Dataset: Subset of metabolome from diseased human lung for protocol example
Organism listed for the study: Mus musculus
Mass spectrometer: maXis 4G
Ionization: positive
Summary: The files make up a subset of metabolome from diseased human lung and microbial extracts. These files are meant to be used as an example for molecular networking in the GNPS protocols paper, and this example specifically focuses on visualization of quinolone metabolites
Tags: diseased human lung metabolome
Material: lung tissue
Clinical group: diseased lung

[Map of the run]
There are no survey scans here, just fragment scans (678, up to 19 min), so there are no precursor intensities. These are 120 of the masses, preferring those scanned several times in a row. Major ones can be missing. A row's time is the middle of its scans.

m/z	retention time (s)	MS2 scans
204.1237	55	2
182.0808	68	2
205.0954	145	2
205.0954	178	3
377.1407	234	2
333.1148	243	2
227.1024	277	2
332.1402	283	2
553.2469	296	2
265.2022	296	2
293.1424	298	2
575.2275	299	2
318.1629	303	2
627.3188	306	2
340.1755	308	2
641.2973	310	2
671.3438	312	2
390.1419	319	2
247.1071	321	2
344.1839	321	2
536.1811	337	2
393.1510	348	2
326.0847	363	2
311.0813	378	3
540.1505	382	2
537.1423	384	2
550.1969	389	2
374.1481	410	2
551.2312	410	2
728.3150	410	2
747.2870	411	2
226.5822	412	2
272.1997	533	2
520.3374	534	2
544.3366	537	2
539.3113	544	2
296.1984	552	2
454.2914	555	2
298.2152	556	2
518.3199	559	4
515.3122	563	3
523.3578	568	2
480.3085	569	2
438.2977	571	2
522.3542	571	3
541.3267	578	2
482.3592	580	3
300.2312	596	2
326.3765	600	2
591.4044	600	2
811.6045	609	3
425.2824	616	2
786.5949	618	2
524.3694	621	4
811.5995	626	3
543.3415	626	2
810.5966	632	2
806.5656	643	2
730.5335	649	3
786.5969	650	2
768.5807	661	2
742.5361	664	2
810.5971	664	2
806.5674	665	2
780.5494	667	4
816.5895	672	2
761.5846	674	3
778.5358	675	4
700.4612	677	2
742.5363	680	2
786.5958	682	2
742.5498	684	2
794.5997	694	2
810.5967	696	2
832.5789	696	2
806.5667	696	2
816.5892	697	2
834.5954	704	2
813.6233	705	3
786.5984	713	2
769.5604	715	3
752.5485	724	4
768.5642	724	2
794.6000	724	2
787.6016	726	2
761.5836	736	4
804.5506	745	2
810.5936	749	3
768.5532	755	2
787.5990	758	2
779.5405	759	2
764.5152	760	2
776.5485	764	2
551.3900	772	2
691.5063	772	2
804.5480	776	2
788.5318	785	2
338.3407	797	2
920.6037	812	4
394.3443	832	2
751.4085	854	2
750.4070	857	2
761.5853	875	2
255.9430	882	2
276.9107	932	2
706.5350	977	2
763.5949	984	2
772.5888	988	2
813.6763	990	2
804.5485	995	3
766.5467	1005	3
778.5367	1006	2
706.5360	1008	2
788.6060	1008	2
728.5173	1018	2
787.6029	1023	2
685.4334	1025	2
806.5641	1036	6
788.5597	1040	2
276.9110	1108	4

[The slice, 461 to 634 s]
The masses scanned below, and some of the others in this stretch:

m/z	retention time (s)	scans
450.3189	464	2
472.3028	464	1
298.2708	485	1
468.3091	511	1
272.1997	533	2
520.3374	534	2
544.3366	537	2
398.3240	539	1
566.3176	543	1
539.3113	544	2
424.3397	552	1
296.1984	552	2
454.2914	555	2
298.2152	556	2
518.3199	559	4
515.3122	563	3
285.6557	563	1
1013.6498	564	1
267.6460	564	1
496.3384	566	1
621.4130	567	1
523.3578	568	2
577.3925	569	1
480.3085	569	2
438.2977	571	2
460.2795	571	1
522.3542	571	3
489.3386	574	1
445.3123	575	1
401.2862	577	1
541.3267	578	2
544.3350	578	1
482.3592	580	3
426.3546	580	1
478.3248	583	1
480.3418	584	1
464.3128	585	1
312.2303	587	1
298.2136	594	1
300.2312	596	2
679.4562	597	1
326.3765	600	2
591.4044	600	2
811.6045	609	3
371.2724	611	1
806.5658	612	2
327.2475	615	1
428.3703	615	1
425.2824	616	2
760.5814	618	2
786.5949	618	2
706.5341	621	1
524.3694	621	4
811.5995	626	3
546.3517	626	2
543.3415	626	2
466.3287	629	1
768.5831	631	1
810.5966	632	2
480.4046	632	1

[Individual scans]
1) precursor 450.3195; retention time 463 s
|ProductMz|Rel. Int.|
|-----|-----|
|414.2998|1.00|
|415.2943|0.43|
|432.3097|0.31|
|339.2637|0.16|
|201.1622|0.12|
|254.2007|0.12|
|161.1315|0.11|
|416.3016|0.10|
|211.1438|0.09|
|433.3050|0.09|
Likely formula C26H43NO5 ([M+H]+, ion C26H44NO5+). Estimated probability 0.92. Likely class: Steroids and steroid derivatives.
Peaks:
  161.1315 = C12H17+
  201.1622 = C15H21+
  339.2637 = C24H35O+
  414.2998 = C26H40NO3+ (loss of 2 H2O)
  432.3097 = C26H42NO4+ (loss of H2O)
Candidates for C26H43NO5 [M+H]+, with the chance of each:
  28% glycodeoxycholic acid, CC(CCC(=O)NCC(=O)O)C1CCC2C3CCC4CC(O)CCC4(C)C3CC(O)C12C
  4% Glycohyodeoxycholic acid, CC(CCC(=O)NCC(=O)O)C1CCC2C3CC(O)C4CC(O)CCC4(C)C3CCC12C
  3% CC(CCC(=O)NCC(=O)O)C1CCC2C3C(O)CC4C(O)CCCC4(C)C3CCC12C
  65% something else

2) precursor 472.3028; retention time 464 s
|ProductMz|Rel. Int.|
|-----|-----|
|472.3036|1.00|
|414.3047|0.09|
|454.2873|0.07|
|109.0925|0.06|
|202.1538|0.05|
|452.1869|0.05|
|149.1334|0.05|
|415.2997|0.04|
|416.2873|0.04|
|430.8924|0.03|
Comes out with scan 1, and the two masses fit one molecule, C26H43NO5, as [M+H]+ there and [M+Na]+ here. So this ion is probably C26H43NNaO5+.

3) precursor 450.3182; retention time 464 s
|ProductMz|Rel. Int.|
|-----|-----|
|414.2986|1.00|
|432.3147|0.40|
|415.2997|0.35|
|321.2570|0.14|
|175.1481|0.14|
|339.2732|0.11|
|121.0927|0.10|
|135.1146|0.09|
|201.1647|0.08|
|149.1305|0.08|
Likely formula C26H43NO5 ([M+H]+, ion C26H44NO5+). Estimated probability 0.84. Likely class: Steroids and steroid derivatives.
Peaks:
  135.1146 = C10H15+
  149.1305 = C11H17+
  175.1481 = C13H19+
  201.1647 = C15H21+
  321.2570 = C24H33+
  414.2986 = C26H40NO3+ (loss of 2 H2O)
  432.3147 = C26H42NO4+ (loss of H2O)

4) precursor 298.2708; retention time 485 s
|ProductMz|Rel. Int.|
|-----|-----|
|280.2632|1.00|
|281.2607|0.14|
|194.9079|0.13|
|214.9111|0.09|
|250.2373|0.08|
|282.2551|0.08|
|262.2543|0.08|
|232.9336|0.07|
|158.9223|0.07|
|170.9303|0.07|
Candidate ion formulas, none certain: C18H36NO2+ 0.74. The first would be C18H35NO2 as [M+H]+. If C18H36NO2+: assigned ions: 280.2632 C18H34NO+, 262.2543 C18H32N+.

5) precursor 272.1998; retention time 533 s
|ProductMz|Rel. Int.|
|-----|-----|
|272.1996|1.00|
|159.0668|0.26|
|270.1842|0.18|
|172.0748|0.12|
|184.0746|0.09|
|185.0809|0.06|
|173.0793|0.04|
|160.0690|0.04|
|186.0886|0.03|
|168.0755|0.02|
Candidate ion formulas, none certain: C18H26NO+ 0.82. The first would be C18H25NO as [M+H]+.

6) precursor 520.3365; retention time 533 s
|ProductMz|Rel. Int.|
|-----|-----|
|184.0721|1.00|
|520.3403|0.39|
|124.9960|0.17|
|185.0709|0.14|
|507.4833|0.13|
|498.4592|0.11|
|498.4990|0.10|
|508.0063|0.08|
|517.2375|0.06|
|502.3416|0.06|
Likely formula C26H50NO7P ([M+H]+, ion C26H51NO7P+). Estimated probability 0.91. Likely class: Glycerophospholipids. A better scan would help confirm this.

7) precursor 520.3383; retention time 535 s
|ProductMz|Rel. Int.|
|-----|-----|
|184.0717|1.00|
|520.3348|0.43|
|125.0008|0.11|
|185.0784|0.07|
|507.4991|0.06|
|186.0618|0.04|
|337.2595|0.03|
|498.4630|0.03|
Likely formula C26H50NO7P ([M+H]+, ion C26H51NO7P+). Estimated probability 0.93. Likely class: Glycerophospholipids.
Peaks:
  125.0008 = C2H6O4P+
  185.0784 = C9H13O4+
  520.3348 = C26H51NO7P+ (precursor)

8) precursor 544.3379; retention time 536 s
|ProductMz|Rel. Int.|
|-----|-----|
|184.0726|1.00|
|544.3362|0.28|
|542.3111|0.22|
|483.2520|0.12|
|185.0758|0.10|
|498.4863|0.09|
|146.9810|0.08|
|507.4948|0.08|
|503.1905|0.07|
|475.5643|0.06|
Tentatively the lipid LPC 20:4 (C28H50NO7P, [M+H]+). Estimated probability 0.69.

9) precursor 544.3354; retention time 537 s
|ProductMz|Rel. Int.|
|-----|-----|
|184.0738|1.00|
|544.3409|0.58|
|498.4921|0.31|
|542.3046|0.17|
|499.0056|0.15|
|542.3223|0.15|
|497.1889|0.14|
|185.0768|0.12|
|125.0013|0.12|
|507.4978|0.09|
Tentatively the lipid LPC 20:4 (C28H50NO7P, [M+H]+). A better scan would help confirm this. Estimated probability 0.68.
Peaks:
  125.0013 = C2H6O4P+
  544.3409 = C28H51NO7P+ (precursor)

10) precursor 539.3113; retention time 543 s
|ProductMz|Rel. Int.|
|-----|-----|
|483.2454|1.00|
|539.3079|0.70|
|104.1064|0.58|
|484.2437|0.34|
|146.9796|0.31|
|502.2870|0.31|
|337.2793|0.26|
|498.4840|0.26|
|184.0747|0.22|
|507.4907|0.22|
Precursor loses C4H8 to 483.2454. By mass alone: 104.1064 C5H14NO+. Possible markers: 104.1064 (choline).

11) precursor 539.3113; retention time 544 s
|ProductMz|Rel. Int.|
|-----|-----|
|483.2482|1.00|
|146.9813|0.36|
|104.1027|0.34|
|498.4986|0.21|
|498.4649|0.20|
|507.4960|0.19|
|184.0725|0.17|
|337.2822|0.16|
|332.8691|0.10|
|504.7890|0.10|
Precursor loses C4H8 to 483.2482.

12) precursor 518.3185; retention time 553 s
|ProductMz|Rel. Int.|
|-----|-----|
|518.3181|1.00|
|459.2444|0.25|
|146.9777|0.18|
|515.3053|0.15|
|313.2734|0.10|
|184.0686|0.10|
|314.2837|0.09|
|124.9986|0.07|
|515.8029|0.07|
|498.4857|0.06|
Ion formula C24H50NNaO7P+; adduct and structure open. A better scan would help confirm this.

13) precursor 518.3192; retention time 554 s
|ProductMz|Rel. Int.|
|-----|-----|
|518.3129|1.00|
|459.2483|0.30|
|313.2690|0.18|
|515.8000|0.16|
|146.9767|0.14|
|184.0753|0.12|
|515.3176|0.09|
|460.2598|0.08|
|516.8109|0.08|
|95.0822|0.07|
Precursor loses C3H9N to 459.2483.

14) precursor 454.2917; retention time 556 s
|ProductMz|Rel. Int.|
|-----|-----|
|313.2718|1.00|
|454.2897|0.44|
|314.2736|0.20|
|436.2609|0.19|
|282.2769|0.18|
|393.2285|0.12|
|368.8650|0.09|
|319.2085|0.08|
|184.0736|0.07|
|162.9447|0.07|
Ion formula C21H45NO7P+; adduct and structure open. Estimated probability 1.00. Likely class: Glycerophospholipids.
Peaks:
  282.2769 = C18H36NO+
  313.2718 = C19H37O3+
  454.2897 = C21H45NO7P+ (precursor)

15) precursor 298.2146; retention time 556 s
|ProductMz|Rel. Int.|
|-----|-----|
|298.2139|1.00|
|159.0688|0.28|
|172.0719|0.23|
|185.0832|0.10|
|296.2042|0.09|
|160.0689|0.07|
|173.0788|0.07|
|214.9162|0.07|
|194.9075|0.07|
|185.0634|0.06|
Likely formula C20H27NO ([M+H]+, ion C20H28NO+).

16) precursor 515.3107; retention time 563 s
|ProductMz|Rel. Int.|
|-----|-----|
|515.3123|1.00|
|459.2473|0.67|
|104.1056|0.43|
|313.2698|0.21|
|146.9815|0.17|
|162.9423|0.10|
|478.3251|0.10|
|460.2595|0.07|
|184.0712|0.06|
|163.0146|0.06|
Precursor loses C4H8 to 459.2473. By mass alone: 104.1056 C5H14NO+. Possible markers: 104.1056 (choline).

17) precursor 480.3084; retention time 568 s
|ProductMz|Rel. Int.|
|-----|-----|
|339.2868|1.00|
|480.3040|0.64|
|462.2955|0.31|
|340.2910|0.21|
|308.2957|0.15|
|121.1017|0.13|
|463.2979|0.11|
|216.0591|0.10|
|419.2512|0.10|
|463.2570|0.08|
Fragments are those of a lysophosphatidylethanolamine. Mass fits LPE 18:1, C23H46NO7P, as [M+H]+.
Peaks:
  121.1017 = C9H13+
  308.2957 = C20H38NO+
  339.2868 = C21H39O3+
  419.2512 = C21H40O6P+ (loss of C2H7NO)
  462.2955 = C23H45NO6P+ (loss of H2O)
  480.3040 = C23H47NO7P+ (precursor)

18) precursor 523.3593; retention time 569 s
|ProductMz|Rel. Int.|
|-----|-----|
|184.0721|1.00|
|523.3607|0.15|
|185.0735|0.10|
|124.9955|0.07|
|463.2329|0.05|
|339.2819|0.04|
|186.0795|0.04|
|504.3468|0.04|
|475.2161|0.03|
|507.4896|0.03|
Ion formula C26H53NO7P+; adduct and structure open. Estimated probability 0.96. Likely class: Glycerophospholipids. What was isolated is the M+1 isotope of that ion.

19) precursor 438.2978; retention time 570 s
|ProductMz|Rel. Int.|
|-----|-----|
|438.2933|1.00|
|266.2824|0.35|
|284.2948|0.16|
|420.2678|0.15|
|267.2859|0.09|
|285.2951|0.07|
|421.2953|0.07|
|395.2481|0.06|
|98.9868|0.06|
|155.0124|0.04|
Likely formula C21H44NO6P ([M+H]+, ion C21H45NO6P+). Estimated probability 0.92. Likely class: Glycerophospholipids.
Peaks:
  266.2824 = C18H36N+
  284.2948 = C18H38NO+
  438.2933 = C21H45NO6P+ (precursor)

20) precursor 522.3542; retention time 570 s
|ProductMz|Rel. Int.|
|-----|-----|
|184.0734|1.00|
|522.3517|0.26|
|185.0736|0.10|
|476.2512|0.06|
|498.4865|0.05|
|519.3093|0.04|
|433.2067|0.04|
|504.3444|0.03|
Ion formula C26H53NO7P+; adduct and structure open. Estimated probability 1.00. Likely class: Glycerophospholipids.

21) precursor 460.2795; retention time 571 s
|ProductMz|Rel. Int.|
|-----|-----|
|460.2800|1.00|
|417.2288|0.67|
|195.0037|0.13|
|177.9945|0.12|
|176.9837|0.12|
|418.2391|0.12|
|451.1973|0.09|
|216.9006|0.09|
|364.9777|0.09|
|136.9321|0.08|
Elutes with scan 19, and together they fit one molecule, C21H44NO6P, as [M+H]+ there and [M+Na]+ here. So this ion is probably C21H44NNaO6P+.

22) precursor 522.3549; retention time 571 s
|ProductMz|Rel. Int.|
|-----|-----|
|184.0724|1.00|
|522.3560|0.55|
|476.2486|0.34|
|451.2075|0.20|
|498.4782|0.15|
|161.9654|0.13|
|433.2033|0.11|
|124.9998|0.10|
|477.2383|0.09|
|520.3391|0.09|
Ion formula C26H53NO7P+; adduct and structure open. Estimated probability 0.98. Likely class: Glycerophospholipids.
Peaks:
  124.9998 = C2H6O4P+
  522.3560 = C26H53NO7P+ (precursor)

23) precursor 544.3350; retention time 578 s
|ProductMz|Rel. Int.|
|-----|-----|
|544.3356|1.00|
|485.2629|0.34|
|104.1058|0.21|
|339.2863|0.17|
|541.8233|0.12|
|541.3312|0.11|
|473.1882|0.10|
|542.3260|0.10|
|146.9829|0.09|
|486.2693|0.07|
Ion formula probably C26H52NNaO7P+. Estimated probability 0.59. Likely class: Glycerophospholipids.
Peaks:
  104.1058 = C5H14NO+
  485.2629 = C23H43NaO7P+ (loss of C3H9N)
  544.3356 = C26H52NNaO7P+ (precursor)

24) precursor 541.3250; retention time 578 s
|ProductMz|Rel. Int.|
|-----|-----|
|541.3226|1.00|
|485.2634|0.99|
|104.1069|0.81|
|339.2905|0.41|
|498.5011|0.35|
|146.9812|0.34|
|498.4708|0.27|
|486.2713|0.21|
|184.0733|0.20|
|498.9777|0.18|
Precursor loses C4H8 to 485.2634. By mass alone: 104.1069 C5H14NO+. Possible markers: 104.1069 (choline).

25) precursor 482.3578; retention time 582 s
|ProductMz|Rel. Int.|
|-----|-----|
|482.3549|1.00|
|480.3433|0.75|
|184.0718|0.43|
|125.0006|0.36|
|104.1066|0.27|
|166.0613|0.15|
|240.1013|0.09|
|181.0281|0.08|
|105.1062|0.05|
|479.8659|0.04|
Likely the lipid LPC O-16:0 (C24H52NO6P, [M+H]+). Estimated probability 0.72.
Peaks:
  104.1066 = C5H14NO+
  125.0006 = C2H6O4P+
  166.0613 = C5H13NO3P+
  482.3549 = C24H53NO6P+ (precursor)

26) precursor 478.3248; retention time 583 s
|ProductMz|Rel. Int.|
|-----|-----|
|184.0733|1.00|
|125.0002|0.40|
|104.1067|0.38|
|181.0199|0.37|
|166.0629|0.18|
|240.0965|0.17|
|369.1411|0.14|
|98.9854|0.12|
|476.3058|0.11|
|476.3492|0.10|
Candidate ion formulas, none certain: C24H49NO6P+ 0.23. By mass alone: 104.1067 C5H14NO+. Possible markers: 104.1067 (choline).

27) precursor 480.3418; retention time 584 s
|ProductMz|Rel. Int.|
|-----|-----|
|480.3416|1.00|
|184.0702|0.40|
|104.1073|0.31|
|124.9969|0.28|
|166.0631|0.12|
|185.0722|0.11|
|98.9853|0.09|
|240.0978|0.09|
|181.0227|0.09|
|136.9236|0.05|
Ion formula C24H51NO6P+; adduct and structure open.

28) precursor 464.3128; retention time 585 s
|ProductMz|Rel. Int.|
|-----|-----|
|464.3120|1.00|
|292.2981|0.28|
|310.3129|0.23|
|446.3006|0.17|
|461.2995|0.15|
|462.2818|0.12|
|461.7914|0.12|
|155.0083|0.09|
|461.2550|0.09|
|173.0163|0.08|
Ion formula probably C23H47NO6P+. Estimated probability 0.82.
Peaks:
  155.0083 = C3H8O5P+
  292.2981 = C20H38N+
  310.3129 = C20H40NO+
  446.3006 = C23H45NO5P+ (loss of H2O)
  464.3120 = C23H47NO6P+ (precursor)

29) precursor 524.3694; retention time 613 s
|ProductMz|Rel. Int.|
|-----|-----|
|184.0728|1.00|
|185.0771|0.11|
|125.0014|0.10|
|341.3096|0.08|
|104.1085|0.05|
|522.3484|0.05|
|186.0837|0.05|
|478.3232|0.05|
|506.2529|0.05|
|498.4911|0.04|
Ion formula C26H55NO7P+; adduct and structure open. Estimated probability 1.00. Likely class: Glycerophospholipids.
Peaks:
  104.1085 = C5H14NO+
  478.3232 = C24H49NO6P+ (loss of C2H6O)

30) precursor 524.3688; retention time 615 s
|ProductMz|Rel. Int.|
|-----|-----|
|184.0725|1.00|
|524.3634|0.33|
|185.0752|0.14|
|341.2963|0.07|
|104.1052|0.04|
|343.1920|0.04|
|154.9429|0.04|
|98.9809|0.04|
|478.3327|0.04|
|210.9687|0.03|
Ion formula C26H55NO7P+; adduct and structure open. Estimated probability 1.00. Likely class: Glycerophospholipids.
Peaks:
  104.1052 = C5H14NO+

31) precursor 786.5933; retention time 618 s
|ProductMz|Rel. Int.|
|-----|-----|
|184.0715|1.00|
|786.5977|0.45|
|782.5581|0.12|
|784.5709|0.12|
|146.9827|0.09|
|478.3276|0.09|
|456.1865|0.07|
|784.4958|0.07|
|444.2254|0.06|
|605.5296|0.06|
Ion formula C44H85NO8P+; adduct and structure open. Estimated probability 0.92. Likely class: Glycerophospholipids. A better scan would help confirm this.
Peaks:
  146.9827 = C4H4O4P+
  478.3276 = C24H49NO6P+
  786.5977 = C44H85NO8P+ (precursor)

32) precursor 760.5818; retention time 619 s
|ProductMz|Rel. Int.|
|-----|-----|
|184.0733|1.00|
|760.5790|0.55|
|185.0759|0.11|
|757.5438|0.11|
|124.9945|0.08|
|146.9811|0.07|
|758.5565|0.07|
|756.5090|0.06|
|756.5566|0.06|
Likely formula C42H82NO8P ([M+H]+, ion C42H83NO8P+). Estimated probability 0.94. Likely class: Glycerophospholipids.

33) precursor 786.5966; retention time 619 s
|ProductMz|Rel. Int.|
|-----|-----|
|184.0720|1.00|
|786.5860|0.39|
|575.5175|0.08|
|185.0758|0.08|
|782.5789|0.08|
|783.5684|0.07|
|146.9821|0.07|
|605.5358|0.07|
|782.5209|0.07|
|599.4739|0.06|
Ion formula C44H85NO8P+; adduct and structure open. Estimated probability 0.97. Likely class: Glycerophospholipids.
Peaks:
  146.9821 = C4H4O4P+

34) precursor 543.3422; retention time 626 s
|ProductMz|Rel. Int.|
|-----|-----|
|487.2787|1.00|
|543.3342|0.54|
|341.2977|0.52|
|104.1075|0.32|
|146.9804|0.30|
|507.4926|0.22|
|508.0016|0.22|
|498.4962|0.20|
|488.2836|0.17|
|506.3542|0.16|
Precursor loses C4H8 to 487.2787. By mass alone: 104.1075 C5H14NO+. Possible markers: 104.1075 (choline).

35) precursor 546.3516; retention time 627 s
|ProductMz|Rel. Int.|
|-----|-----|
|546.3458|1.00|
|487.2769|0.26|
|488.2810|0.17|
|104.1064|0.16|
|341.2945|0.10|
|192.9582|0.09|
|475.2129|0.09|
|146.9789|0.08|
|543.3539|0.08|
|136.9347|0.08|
Tentatively the lipid LPC 18:0 or its isomer PC O-18:0 (C26H54NO7P, [M+Na]+).

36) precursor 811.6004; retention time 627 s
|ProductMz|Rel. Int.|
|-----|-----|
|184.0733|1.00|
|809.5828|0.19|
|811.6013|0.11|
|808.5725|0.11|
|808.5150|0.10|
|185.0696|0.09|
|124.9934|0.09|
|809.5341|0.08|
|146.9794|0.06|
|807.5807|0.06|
Likely the lipid PC 38:4 (C46H84NO8P, [M+H]+). What was isolated is the M+1 isotope of that ion. Estimated probability 0.82.

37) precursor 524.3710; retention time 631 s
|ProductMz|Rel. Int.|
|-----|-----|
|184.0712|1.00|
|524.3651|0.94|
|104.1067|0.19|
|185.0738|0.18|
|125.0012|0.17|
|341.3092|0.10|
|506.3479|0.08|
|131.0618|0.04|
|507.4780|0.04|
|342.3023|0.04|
Fragments are those of a lysophosphatidylcholine. Mass fits LPC 18:0, C26H54NO7P, as [M+H]+.
Peaks:
  104.1067 = C5H14NO+
  125.0012 = C2H6O4P+
  524.3651 = C26H55NO7P+ (precursor)

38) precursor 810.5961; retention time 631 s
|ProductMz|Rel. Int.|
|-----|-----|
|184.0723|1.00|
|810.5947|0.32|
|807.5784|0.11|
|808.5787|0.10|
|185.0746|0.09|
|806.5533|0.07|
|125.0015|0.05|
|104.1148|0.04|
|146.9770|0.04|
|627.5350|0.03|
Likely formula C46H84NO8P ([M+H]+, ion C46H85NO8P+). Estimated probability 0.96. Likely class: Glycerophospholipids.

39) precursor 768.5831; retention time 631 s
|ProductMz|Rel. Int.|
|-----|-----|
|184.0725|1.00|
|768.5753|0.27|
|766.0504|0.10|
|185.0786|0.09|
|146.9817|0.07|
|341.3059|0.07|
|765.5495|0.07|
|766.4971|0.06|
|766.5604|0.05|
Likely the lipid PC O-36:4 (C44H82NO7P, [M+H]+). Estimated probability 0.89.
Peaks:
  341.3059 = C21H41O3+

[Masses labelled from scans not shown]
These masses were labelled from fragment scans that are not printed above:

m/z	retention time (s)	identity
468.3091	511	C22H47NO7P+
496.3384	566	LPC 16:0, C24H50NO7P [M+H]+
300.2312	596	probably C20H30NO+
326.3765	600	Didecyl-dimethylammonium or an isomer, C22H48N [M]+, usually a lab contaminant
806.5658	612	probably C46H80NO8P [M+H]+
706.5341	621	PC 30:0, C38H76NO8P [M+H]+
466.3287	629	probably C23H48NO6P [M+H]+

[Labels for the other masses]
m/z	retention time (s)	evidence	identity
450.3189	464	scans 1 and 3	probably C26H43NO5 [M+H]+
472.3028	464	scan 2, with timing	probably [M+Na]+ of the molecule that gives 450.3189 (C26H43NO5)
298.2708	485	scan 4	not assigned
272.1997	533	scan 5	not assigned
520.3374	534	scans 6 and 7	probably C26H50NO7P [M+H]+
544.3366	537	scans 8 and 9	tentatively LPC 20:4, C28H50NO7P [M+H]+
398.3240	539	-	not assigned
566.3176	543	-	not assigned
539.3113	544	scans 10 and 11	not assigned
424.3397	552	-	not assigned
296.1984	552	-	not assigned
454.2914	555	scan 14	C21H45NO7P+
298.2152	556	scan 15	probably C20H27NO [M+H]+
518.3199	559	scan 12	probably C24H50NNaO7P+
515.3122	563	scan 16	not assigned
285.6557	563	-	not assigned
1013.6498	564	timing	probably [2M+Na]+ of the molecule that gives 496.3384 (LPC 16:0)
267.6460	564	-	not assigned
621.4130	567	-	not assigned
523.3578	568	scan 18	perhaps an isotope peak of C26H53NO7P+
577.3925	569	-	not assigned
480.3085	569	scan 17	LPE 18:1, C23H46NO7P [M+H]+
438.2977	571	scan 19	probably C21H44NO6P [M+H]+
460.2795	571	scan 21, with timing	probably [M+Na]+ of the molecule that gives 438.2977 (C21H44NO6P)
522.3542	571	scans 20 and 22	C26H53NO7P+
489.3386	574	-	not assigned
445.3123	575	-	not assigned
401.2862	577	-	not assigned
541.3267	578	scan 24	not assigned
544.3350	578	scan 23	tentatively C26H52NNaO7P+
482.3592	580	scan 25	likely LPC O-16:0, C24H52NO6P [M+H]+
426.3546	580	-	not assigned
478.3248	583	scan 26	not assigned
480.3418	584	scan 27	probably C24H51NO6P+
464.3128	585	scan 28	tentatively C23H47NO6P+
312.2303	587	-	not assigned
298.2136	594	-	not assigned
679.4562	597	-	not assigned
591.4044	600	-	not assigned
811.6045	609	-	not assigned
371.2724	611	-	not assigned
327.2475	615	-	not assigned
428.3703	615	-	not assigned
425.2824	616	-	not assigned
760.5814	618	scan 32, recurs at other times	probably C42H82NO8P [M+H]+ (perhaps background, or a peak's tail)
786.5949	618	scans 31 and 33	probably C44H85NO8P+
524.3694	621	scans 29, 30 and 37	LPC 18:0, C26H54NO7P [M+H]+
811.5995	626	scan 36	perhaps an isotope peak of C46H85NO8P+
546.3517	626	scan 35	tentatively LPC 18:0 or its isomer PC O-18:0, C26H54NO7P [M+Na]+
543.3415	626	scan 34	not assigned
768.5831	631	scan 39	likely PC O-36:4, C44H82NO7P [M+H]+
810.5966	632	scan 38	probably C46H84NO8P [M+H]+
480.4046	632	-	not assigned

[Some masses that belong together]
- At 464 s, 2 masses probably come from one molecule, C26H43NO5: 450.3189 [M+H]+ and 472.3028 [M+Na]+.
- At 566 s, 2 masses probably come from one molecule, LPC 16:0 (C24H50NO7P): 496.3384 [M+H]+ and 1013.6498 [2M+Na]+.
- At 571 s, 2 masses probably come from one molecule, C21H44NO6P: 438.2977 [M+H]+ and 460.2795 [M+Na]+.